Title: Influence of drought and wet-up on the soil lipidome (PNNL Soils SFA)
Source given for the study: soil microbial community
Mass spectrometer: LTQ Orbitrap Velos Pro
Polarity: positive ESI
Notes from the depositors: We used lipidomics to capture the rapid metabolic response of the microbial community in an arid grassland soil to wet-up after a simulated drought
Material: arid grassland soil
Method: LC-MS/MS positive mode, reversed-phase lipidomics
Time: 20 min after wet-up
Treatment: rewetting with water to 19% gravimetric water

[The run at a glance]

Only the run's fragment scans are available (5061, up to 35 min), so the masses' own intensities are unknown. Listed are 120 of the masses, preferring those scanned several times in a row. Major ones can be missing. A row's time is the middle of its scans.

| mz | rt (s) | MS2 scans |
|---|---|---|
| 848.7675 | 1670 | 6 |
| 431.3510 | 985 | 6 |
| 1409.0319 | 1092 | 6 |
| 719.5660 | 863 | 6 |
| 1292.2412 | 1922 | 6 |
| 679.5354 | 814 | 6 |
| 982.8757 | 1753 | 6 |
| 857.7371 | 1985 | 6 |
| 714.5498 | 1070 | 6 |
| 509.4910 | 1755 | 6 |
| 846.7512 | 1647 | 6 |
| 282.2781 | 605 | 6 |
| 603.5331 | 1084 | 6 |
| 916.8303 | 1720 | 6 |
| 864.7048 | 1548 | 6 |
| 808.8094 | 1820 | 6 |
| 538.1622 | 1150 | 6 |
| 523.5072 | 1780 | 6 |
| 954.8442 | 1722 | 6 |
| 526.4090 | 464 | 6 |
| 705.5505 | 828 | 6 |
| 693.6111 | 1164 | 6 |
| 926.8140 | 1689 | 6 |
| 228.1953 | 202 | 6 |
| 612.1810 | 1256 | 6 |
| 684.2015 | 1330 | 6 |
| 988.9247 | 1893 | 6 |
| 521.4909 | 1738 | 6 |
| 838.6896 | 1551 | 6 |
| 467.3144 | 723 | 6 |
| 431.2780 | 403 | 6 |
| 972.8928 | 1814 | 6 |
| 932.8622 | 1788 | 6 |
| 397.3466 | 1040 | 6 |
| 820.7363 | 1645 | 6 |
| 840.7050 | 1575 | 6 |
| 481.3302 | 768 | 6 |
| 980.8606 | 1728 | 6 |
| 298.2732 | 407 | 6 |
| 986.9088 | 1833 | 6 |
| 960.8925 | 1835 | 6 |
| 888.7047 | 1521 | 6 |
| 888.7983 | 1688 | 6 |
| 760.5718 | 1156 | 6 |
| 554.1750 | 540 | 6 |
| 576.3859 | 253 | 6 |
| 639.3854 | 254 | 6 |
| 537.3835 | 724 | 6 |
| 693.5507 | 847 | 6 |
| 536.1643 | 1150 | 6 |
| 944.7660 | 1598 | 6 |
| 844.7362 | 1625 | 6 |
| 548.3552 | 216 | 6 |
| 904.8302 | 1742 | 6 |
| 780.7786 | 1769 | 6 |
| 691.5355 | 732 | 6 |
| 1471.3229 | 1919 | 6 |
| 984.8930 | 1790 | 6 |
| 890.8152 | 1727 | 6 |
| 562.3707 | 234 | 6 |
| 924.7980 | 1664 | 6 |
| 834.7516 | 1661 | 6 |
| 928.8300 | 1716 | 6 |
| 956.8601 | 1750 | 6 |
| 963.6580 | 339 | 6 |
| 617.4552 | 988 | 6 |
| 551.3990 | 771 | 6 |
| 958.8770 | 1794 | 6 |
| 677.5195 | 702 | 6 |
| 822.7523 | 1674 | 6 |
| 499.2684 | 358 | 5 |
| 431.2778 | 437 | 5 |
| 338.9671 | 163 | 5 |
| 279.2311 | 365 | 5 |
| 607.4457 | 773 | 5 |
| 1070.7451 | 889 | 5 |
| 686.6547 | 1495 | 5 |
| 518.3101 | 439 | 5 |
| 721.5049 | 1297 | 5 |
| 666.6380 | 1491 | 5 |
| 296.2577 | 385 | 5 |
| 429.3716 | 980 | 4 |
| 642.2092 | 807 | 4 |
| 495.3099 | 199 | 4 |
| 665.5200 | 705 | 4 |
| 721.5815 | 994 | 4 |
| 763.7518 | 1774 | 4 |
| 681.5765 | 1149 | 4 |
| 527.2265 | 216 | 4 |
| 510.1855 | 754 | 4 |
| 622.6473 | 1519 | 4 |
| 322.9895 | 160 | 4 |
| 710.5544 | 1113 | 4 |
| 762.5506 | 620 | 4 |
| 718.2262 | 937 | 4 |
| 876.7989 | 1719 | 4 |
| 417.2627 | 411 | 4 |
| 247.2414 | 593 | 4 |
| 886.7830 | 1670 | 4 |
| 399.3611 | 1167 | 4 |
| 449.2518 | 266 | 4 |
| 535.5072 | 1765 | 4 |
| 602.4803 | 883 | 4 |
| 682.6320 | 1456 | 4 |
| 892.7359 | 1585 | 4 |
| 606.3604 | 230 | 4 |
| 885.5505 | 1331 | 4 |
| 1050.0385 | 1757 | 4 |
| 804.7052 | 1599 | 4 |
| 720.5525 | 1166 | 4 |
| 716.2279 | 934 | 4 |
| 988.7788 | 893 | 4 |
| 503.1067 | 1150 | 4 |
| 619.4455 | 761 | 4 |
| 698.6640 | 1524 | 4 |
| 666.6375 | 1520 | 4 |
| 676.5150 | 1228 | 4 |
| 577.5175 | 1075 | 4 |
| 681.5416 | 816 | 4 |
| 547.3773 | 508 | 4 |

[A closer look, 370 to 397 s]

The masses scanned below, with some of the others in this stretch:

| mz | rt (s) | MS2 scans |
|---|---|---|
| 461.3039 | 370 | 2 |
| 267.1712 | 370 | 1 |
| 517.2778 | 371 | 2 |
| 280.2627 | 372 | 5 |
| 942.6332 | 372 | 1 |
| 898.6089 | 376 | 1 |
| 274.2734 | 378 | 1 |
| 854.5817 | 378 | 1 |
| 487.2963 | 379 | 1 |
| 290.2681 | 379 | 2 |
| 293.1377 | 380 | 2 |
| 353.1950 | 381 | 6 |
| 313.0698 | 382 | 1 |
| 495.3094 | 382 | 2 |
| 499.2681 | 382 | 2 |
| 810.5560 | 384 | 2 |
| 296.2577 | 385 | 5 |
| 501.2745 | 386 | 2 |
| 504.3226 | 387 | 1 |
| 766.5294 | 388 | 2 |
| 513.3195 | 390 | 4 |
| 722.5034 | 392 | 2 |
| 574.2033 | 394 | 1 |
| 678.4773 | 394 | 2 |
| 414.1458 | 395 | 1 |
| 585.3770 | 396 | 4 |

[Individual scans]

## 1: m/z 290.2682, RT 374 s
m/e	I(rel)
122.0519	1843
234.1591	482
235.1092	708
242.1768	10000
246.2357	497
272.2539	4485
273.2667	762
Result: Tentative composition C16H36NO3+. This scan alone may not settle the call. Much of the strong signal is not assigned to this ion.

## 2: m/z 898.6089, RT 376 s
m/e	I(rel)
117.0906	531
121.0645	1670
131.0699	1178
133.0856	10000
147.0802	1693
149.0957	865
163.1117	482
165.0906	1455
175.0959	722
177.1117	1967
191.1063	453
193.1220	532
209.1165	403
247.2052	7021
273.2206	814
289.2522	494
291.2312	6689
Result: [M+NH4]+ of C45H84O16; a weak lead is CCCCCCCCCc1ccc(OCCOCCOCCOCCOCCOCCOCCOCCOCCOCCOCCOCCOCCOCCOCCO)cc1 or something close to it. Estimated probability 0.52.
Assigned peaks: 291.2312 C19H31O2+; 289.2522 C20H33O+; 273.2206 C19H29O+; 247.2052 C17H27O+; 209.1165 C12H17O3+; 193.1220 C12H17O2+; 191.1063 C12H15O2+; 177.1117 C8H17O4+; 175.0959 C8H15O4+; 165.0906 C10H13O2+; 163.1117 C11H15O+; 149.0957 C10H13O+; 147.0802 C10H11O+; 133.0856 C6H13O3+; 131.0699 C6H11O3+; 121.0645 C8H9O+; 117.0906 C6H13O2+
Chance of each structure for C45H84O16 [M+NH4]+: CCCCCCCCCc1ccc(OCCOCCOCCOCCOCCOCCOCCOCCOCCOCCOCCOCCOCCOCCOCCO)cc1, p=0.25; CCCCCC(C)(CC)c1ccc(OCCOCCOCCOCCOCCOCCOCCOCCOCCOCCOCCOCCOCCOCCOCCO)cc1, p=0.04; none of these, p=0.71

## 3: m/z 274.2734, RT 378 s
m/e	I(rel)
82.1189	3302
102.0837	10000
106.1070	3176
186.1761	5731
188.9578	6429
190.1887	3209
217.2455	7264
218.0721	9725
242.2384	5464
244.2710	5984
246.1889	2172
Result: Tentative composition C16H36NO2+. Much of the strong signal is not assigned to this ion.

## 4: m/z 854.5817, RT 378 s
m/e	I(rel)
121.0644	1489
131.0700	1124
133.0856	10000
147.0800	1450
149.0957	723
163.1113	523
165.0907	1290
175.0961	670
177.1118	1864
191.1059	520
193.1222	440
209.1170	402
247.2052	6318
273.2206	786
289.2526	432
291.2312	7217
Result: [M+NH4]+ of C43H80O15; a weak lead is CCCCCCCCCc1ccc(OCCOCCOCCOCCOCCOCCOCCOCCOCCOCCOCCOCCOCCOCCO)cc1 or something close to it. Estimated probability 0.52.
Assigned peaks: 291.2312 C19H31O2+; 289.2526 C20H33O+; 273.2206 C19H29O+; 247.2052 C17H27O+; 209.1170 C12H17O3+; 193.1222 C12H17O2+; 191.1059 C12H15O2+; 177.1118 C8H17O4+; 175.0961 C8H15O4+; 165.0907 C10H13O2+; 163.1113 C11H15O+; 149.0957 C10H13O+; 147.0800 C10H11O+; 133.0856 C6H13O3+; 131.0700 C6H11O3+; 121.0644 C8H9O+
Chance of each structure for C43H80O15 [M+NH4]+: CCCCCCCCCc1ccc(OCCOCCOCCOCCOCCOCCOCCOCCOCCOCCOCCOCCOCCOCCO)cc1, p=0.23; CCC(C)CCC(CC)c1ccc(OCCOCCOCCOCCOCCOCCOCCOCCOCCOCCOCCOCCOCCOCCO)cc1, p=0.04; CCCCCCC(C)(C)c1ccc(OCCOCCOCCOCCOCCOCCOCCOCCOCCOCCOCCOCCOCCOCCO)cc1, p=0.03; none of these, p=0.70

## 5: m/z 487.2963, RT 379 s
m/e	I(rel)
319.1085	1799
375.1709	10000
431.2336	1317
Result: [M+H]+ of C29H43O4P; best candidate, uncertain: CC(C)(C)c1cc2c(c(C(C)(C)C)c1)OP(=O)(O)Oc1c(cc(C(C)(C)C)cc1C(C)(C)C)C2. Estimated probability 0.53.
Assigned peaks: 431.2336 C25H36O4P+ (loss of C4H8); 375.1709 C21H28O4P+; 319.1085 C17H20O4P+
Chance of each structure for C29H43O4P [M+H]+: CC(C)(C)c1cc2c(c(C(C)(C)C)c1)OP(=O)(O)Oc1c(cc(C(C)(C)C)cc1C(C)(C)C)C2, p=0.53; CC(C)(C)c1ccc2c(C(C)(C)C)c1Cc1c(C(C)(C)C)ccc(c1C(C)(C)C)OP(=O)(O)O2, p=0.04; COP1(=O)Oc2c(cc(C(C)(C)C)cc2C(C)(C)C)-c2cc(C(C)(C)C)cc(C(C)(C)C)c2O1, p=0.04; CC(C)(C)c1cc2c(c(C(C)(C)C)c1)Cc1c(cc(C(C)(C)C)cc1C(C)(C)C)OP(=O)(O)O2, p=0.04; none of these, p=0.35

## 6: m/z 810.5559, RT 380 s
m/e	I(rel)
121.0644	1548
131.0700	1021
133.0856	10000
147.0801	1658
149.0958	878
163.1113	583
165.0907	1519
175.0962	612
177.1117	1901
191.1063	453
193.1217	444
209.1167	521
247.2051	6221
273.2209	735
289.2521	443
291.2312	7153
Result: [M+NH4]+ of C41H76O14; a weak lead is CCCCCCCCCc1ccc(OCCOCCOCCOCCOCCOCCOCCOCCOCCOCCOCCOCCOCCO)cc1 or something close to it. Estimated probability 0.53.
Assigned peaks: 291.2312 C19H31O2+; 289.2521 C20H33O+; 273.2209 C19H29O+; 247.2051 C17H27O+; 209.1167 C12H17O3+; 193.1217 C12H17O2+; 191.1063 C12H15O2+; 177.1117 C8H17O4+; 175.0962 C8H15O4+; 165.0907 C10H13O2+; 163.1113 C11H15O+; 149.0958 C10H13O+; 147.0801 C10H11O+; 133.0856 C6H13O3+; 131.0700 C6H11O3+; 121.0644 C8H9O+
Chance of each structure for C41H76O14 [M+NH4]+: CCCCCCCCCc1ccc(OCCOCCOCCOCCOCCOCCOCCOCCOCCOCCOCCOCCOCCO)cc1, p=0.38; CCC(C)CCC(CC)c1ccc(OCCOCCOCCOCCOCCOCCOCCOCCOCCOCCOCCOCCOCCO)cc1, p=0.06; CCCCCCC(C)(C)c1ccc(OCCOCCOCCOCCOCCOCCOCCOCCOCCOCCOCCOCCOCCO)cc1, p=0.05; CCCCCC(C)(CC)c1ccc(OCCOCCOCCOCCOCCOCCOCCOCCOCCOCCOCCOCCOCCO)cc1, p=0.04; none of these, p=0.47

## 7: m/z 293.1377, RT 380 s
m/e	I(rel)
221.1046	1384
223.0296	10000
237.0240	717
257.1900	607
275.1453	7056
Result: Composition C16H21O5+; not identified further. This scan alone may not settle the call. Much of the strong signal is not assigned to this ion.

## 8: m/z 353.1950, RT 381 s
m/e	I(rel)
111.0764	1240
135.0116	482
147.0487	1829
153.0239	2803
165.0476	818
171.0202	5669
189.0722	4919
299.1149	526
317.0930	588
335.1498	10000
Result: Composition C19H29O6+; not identified further. This scan alone may not settle the call. Much of the strong signal is not assigned to this ion.

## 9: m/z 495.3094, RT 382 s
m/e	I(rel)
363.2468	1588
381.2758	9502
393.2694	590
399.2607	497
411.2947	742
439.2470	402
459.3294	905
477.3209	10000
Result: Composition C31H43O5+; not identified further. This ion alone may not settle the call. Much of the strong signal is not assigned to this ion.

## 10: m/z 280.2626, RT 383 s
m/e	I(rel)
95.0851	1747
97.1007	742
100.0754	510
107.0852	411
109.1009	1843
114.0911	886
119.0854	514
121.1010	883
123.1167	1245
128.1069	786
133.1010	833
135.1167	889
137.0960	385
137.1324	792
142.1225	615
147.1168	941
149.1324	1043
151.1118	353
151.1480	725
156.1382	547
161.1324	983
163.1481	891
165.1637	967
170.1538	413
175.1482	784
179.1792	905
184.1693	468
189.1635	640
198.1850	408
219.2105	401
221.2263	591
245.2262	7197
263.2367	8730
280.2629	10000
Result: Tentatively the lipid FA 18:2 amide (C18H33NO, [M+H]+). Estimated probability 0.69.
Assigned peaks: 280.2629 precursor; 263.2367 C18H31O+ (loss of NH3); 245.2262 C18H29+ (loss of H2O + NH3); 221.2263 C16H29+ (loss of C2H5NO); 219.2105 C16H27+ (loss of C2H7NO); 198.1850 C12H24NO+ (loss of C6H10); 184.1693 C11H22NO+ (loss of C7H12); 179.1792 C13H23+; 170.1538 C10H20NO+; 165.1637 C12H21+; 163.1481 C12H19+; 156.1382 C9H18NO+; 151.1480 C11H19+; 151.1118 C10H15O+; 149.1324 C11H17+; 147.1168 C11H15+; 142.1225 C8H16NO+; 137.1324 C10H17+; 137.0960 C9H13O+; 135.1167 C10H15+; 133.1010 C10H13+; 128.1069 C7H14NO+; 123.1167 C9H15+; 121.1010 C9H13+; 119.0854 C9H11+; 114.0911 C6H12NO+; 109.1009 C8H13+; 107.0852 C8H11+; 100.0754 C5H10NO+; 97.1007 C7H13+; 95.0851 C7H11+

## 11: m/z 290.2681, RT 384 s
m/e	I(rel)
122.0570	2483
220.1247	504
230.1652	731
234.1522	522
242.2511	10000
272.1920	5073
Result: Composition C16H36NO3+; not identified further. This scan alone may not settle the call. Much of the strong signal is not assigned to this ion.

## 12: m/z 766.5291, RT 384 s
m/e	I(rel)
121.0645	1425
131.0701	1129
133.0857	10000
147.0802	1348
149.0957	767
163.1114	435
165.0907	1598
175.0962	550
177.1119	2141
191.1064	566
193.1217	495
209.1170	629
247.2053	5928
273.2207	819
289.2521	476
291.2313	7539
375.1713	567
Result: [M+NH4]+ of C39H72O13; a weak lead is CCCCCCCCCc1ccc(OCCOCCOCCOCCOCCOCCOCCOCCOCCOCCOCCOCCO)cc1 or something close to it. Estimated probability 0.53. Likely class: Phenol ethers.
Assigned peaks: 291.2313 C19H31O2+; 289.2521 C20H33O+; 273.2207 C19H29O+; 247.2053 C17H27O+; 209.1170 C12H17O3+; 193.1217 C12H17O2+; 191.1064 C12H15O2+; 177.1119 C8H17O4+; 175.0962 C8H15O4+; 165.0907 C10H13O2+; 163.1114 C11H15O+; 149.0957 C10H13O+; 147.0802 C10H11O+; 133.0857 C6H13O3+; 131.0701 C6H11O3+; 121.0645 C8H9O+
Chance of each structure for C39H72O13 [M+NH4]+: CCCCCCCCCc1ccc(OCCOCCOCCOCCOCCOCCOCCOCCOCCOCCOCCOCCO)cc1, p=0.36; CCC(C)CCC(CC)c1ccc(OCCOCCOCCOCCOCCOCCOCCOCCOCCOCCOCCOCCO)cc1, p=0.04; CCCCCCC(C)(C)c1ccc(OCCOCCOCCOCCOCCOCCOCCOCCOCCOCCOCCOCCO)cc1, p=0.03; none of these, p=0.57

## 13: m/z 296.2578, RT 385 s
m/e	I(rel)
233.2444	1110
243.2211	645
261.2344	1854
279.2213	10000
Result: Tentative composition C18H34NO2+. This scan alone may not settle the call.

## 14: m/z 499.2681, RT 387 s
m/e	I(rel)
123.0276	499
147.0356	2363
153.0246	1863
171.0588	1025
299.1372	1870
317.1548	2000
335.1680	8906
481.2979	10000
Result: Tentative composition C29H39O7+. This scan alone may not settle the call. Much of the strong signal is not assigned to this ion.

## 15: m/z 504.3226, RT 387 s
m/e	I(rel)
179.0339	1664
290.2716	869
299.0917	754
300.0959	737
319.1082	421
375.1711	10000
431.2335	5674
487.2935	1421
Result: Tentative composition C29H47NO4P+. Estimated probability 0.59.
Assigned peaks: 431.2335 C25H36O4P+ (loss of C4H11N); 375.1711 C21H28O4P+; 319.1082 C17H20O4P+
Chance of each structure for C29H43O4P [M+NH4]+: CC(C)(C)c1cc2c(c(C(C)(C)C)c1)OP(=O)(O)Oc1c(cc(C(C)(C)C)cc1C(C)(C)C)C2, p=0.47; none of these, p=0.53

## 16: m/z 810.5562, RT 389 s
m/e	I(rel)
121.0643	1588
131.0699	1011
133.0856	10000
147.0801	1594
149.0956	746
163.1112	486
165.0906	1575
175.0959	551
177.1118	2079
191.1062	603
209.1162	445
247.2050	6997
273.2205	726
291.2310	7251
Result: [M+NH4]+ of C41H76O14; a weak lead is CCCCCCCCCc1ccc(OCCOCCOCCOCCOCCOCCOCCOCCOCCOCCOCCOCCOCCO)cc1 or something close to it. Estimated probability 0.53. Likely class: Phenol ethers.
Assigned peaks: 291.2310 C19H31O2+; 273.2205 C19H29O+; 247.2050 C17H27O+; 209.1162 C12H17O3+; 191.1062 C12H15O2+; 177.1118 C8H17O4+; 175.0959 C8H15O4+; 165.0906 C10H13O2+; 163.1112 C11H15O+; 149.0956 C10H13O+; 147.0801 C10H11O+; 133.0856 C6H13O3+; 131.0699 C6H11O3+; 121.0643 C8H9O+
Chance of each structure for C41H76O14 [M+NH4]+: CCCCCCCCCc1ccc(OCCOCCOCCOCCOCCOCCOCCOCCOCCOCCOCCOCCOCCO)cc1, p=0.38; CCC(C)CCC(CC)c1ccc(OCCOCCOCCOCCOCCOCCOCCOCCOCCOCCOCCOCCOCCO)cc1, p=0.06; CCCCCCC(C)(C)c1ccc(OCCOCCOCCOCCOCCOCCOCCOCCOCCOCCOCCOCCOCCO)cc1, p=0.05; CCCCCC(C)(CC)c1ccc(OCCOCCOCCOCCOCCOCCOCCOCCOCCOCCOCCOCCOCCO)cc1, p=0.04; none of these, p=0.47

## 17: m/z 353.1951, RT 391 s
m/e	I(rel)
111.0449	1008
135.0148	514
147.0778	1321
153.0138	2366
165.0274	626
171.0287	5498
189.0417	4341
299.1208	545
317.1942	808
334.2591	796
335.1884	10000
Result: Composition C19H29O6+; not identified further. This scan alone may not settle the call.

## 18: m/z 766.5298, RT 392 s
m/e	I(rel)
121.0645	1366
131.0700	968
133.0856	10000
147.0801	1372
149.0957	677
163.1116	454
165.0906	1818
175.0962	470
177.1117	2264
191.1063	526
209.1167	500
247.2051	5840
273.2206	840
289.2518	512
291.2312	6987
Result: [M+NH4]+ of C39H72O13; a weak lead is CCCCCCCCCc1ccc(OCCOCCOCCOCCOCCOCCOCCOCCOCCOCCOCCOCCO)cc1 or something close to it. Estimated probability 0.53.
Assigned peaks: 291.2312 C19H31O2+; 289.2518 C20H33O+; 273.2206 C19H29O+; 247.2051 C17H27O+; 209.1167 C12H17O3+; 191.1063 C12H15O2+; 177.1117 C8H17O4+; 175.0962 C8H15O4+; 165.0906 C10H13O2+; 163.1116 C11H15O+; 149.0957 C10H13O+; 147.0801 C10H11O+; 133.0856 C6H13O3+; 131.0700 C6H11O3+; 121.0645 C8H9O+
Chance of each structure for C39H72O13 [M+NH4]+: CCCCCCCCCc1ccc(OCCOCCOCCOCCOCCOCCOCCOCCOCCOCCOCCOCCO)cc1, p=0.36; CCC(C)CCC(CC)c1ccc(OCCOCCOCCOCCOCCOCCOCCOCCOCCOCCOCCOCCO)cc1, p=0.04; CCCCCCC(C)(C)c1ccc(OCCOCCOCCOCCOCCOCCOCCOCCOCCOCCOCCOCCO)cc1, p=0.03; none of these, p=0.57

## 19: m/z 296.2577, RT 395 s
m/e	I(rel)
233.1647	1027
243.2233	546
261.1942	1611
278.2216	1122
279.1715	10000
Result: Composition C18H34NO2+; not identified further. This scan alone may not settle the call. Much of the strong signal is not assigned to this ion.

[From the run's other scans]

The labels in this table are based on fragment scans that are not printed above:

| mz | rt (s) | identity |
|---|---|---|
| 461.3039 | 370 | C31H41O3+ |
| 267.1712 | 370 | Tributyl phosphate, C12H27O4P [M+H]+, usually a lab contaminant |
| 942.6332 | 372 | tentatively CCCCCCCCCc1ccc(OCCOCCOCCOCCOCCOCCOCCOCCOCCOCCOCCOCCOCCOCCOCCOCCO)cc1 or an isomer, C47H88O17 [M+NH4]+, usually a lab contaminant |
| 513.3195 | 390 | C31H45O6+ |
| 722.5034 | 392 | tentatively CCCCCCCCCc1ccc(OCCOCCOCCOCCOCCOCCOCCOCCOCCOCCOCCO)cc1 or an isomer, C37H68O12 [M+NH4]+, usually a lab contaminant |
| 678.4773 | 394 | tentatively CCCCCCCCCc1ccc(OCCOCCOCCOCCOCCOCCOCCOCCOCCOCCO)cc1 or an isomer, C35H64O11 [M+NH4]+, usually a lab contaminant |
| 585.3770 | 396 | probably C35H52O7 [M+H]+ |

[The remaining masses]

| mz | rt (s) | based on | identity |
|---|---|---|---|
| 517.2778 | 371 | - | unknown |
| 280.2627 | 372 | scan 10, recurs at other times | tentatively FA 18:2 amide, C18H33NO [M+H]+ (perhaps background, or a peak's tail) |
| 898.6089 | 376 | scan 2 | tentatively CCCCCCCCCc1ccc(OCCOCCOCCOCCOCCOCCOCCOCCOCCOCCOCCOCCOCCOCCOCCO)cc1 or an isomer, C45H84O16 [M+NH4]+, usually a lab contaminant |
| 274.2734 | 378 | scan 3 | tentatively C16H36NO2+ (the spectrum may be mixed) |
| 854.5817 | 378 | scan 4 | tentatively CCCCCCCCCc1ccc(OCCOCCOCCOCCOCCOCCOCCOCCOCCOCCOCCOCCOCCOCCO)cc1 or an isomer, C43H80O15 [M+NH4]+, usually a lab contaminant |
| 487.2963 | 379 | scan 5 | tentatively CC(C)(C)c1cc2c(c(C(C)(C)C)c1)OP(=O)(O)Oc1c(cc(C(C)(C)C)cc1C(C)(C)C)C2, C29H43O4P [M+H]+, usually a lab contaminant |
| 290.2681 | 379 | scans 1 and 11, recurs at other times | tentatively C16H36NO3+ (the spectrum may be mixed) (perhaps background, or a peak's tail) |
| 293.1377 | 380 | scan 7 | probably C16H21O5+ (the spectrum may be mixed) |
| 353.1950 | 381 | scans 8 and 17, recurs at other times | probably C19H29O6+ (the spectrum may be mixed) (perhaps background, or a peak's tail) |
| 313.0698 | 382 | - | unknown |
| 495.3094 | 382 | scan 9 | probably C31H43O5+ (the spectrum may be mixed) |
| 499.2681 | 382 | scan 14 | tentatively C29H39O7+ (the spectrum may be mixed) |
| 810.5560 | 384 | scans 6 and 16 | tentatively CCCCCCCCCc1ccc(OCCOCCOCCOCCOCCOCCOCCOCCOCCOCCOCCOCCOCCO)cc1 or an isomer, C41H76O14 [M+NH4]+, usually a lab contaminant |
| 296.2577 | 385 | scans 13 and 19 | tentatively C18H34NO2+ |
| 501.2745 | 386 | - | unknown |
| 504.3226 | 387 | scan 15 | tentatively C29H47NO4P+ |
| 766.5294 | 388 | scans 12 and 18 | tentatively CCCCCCCCCc1ccc(OCCOCCOCCOCCOCCOCCOCCOCCOCCOCCOCCOCCO)cc1 or an isomer, C39H72O13 [M+NH4]+, usually a lab contaminant |
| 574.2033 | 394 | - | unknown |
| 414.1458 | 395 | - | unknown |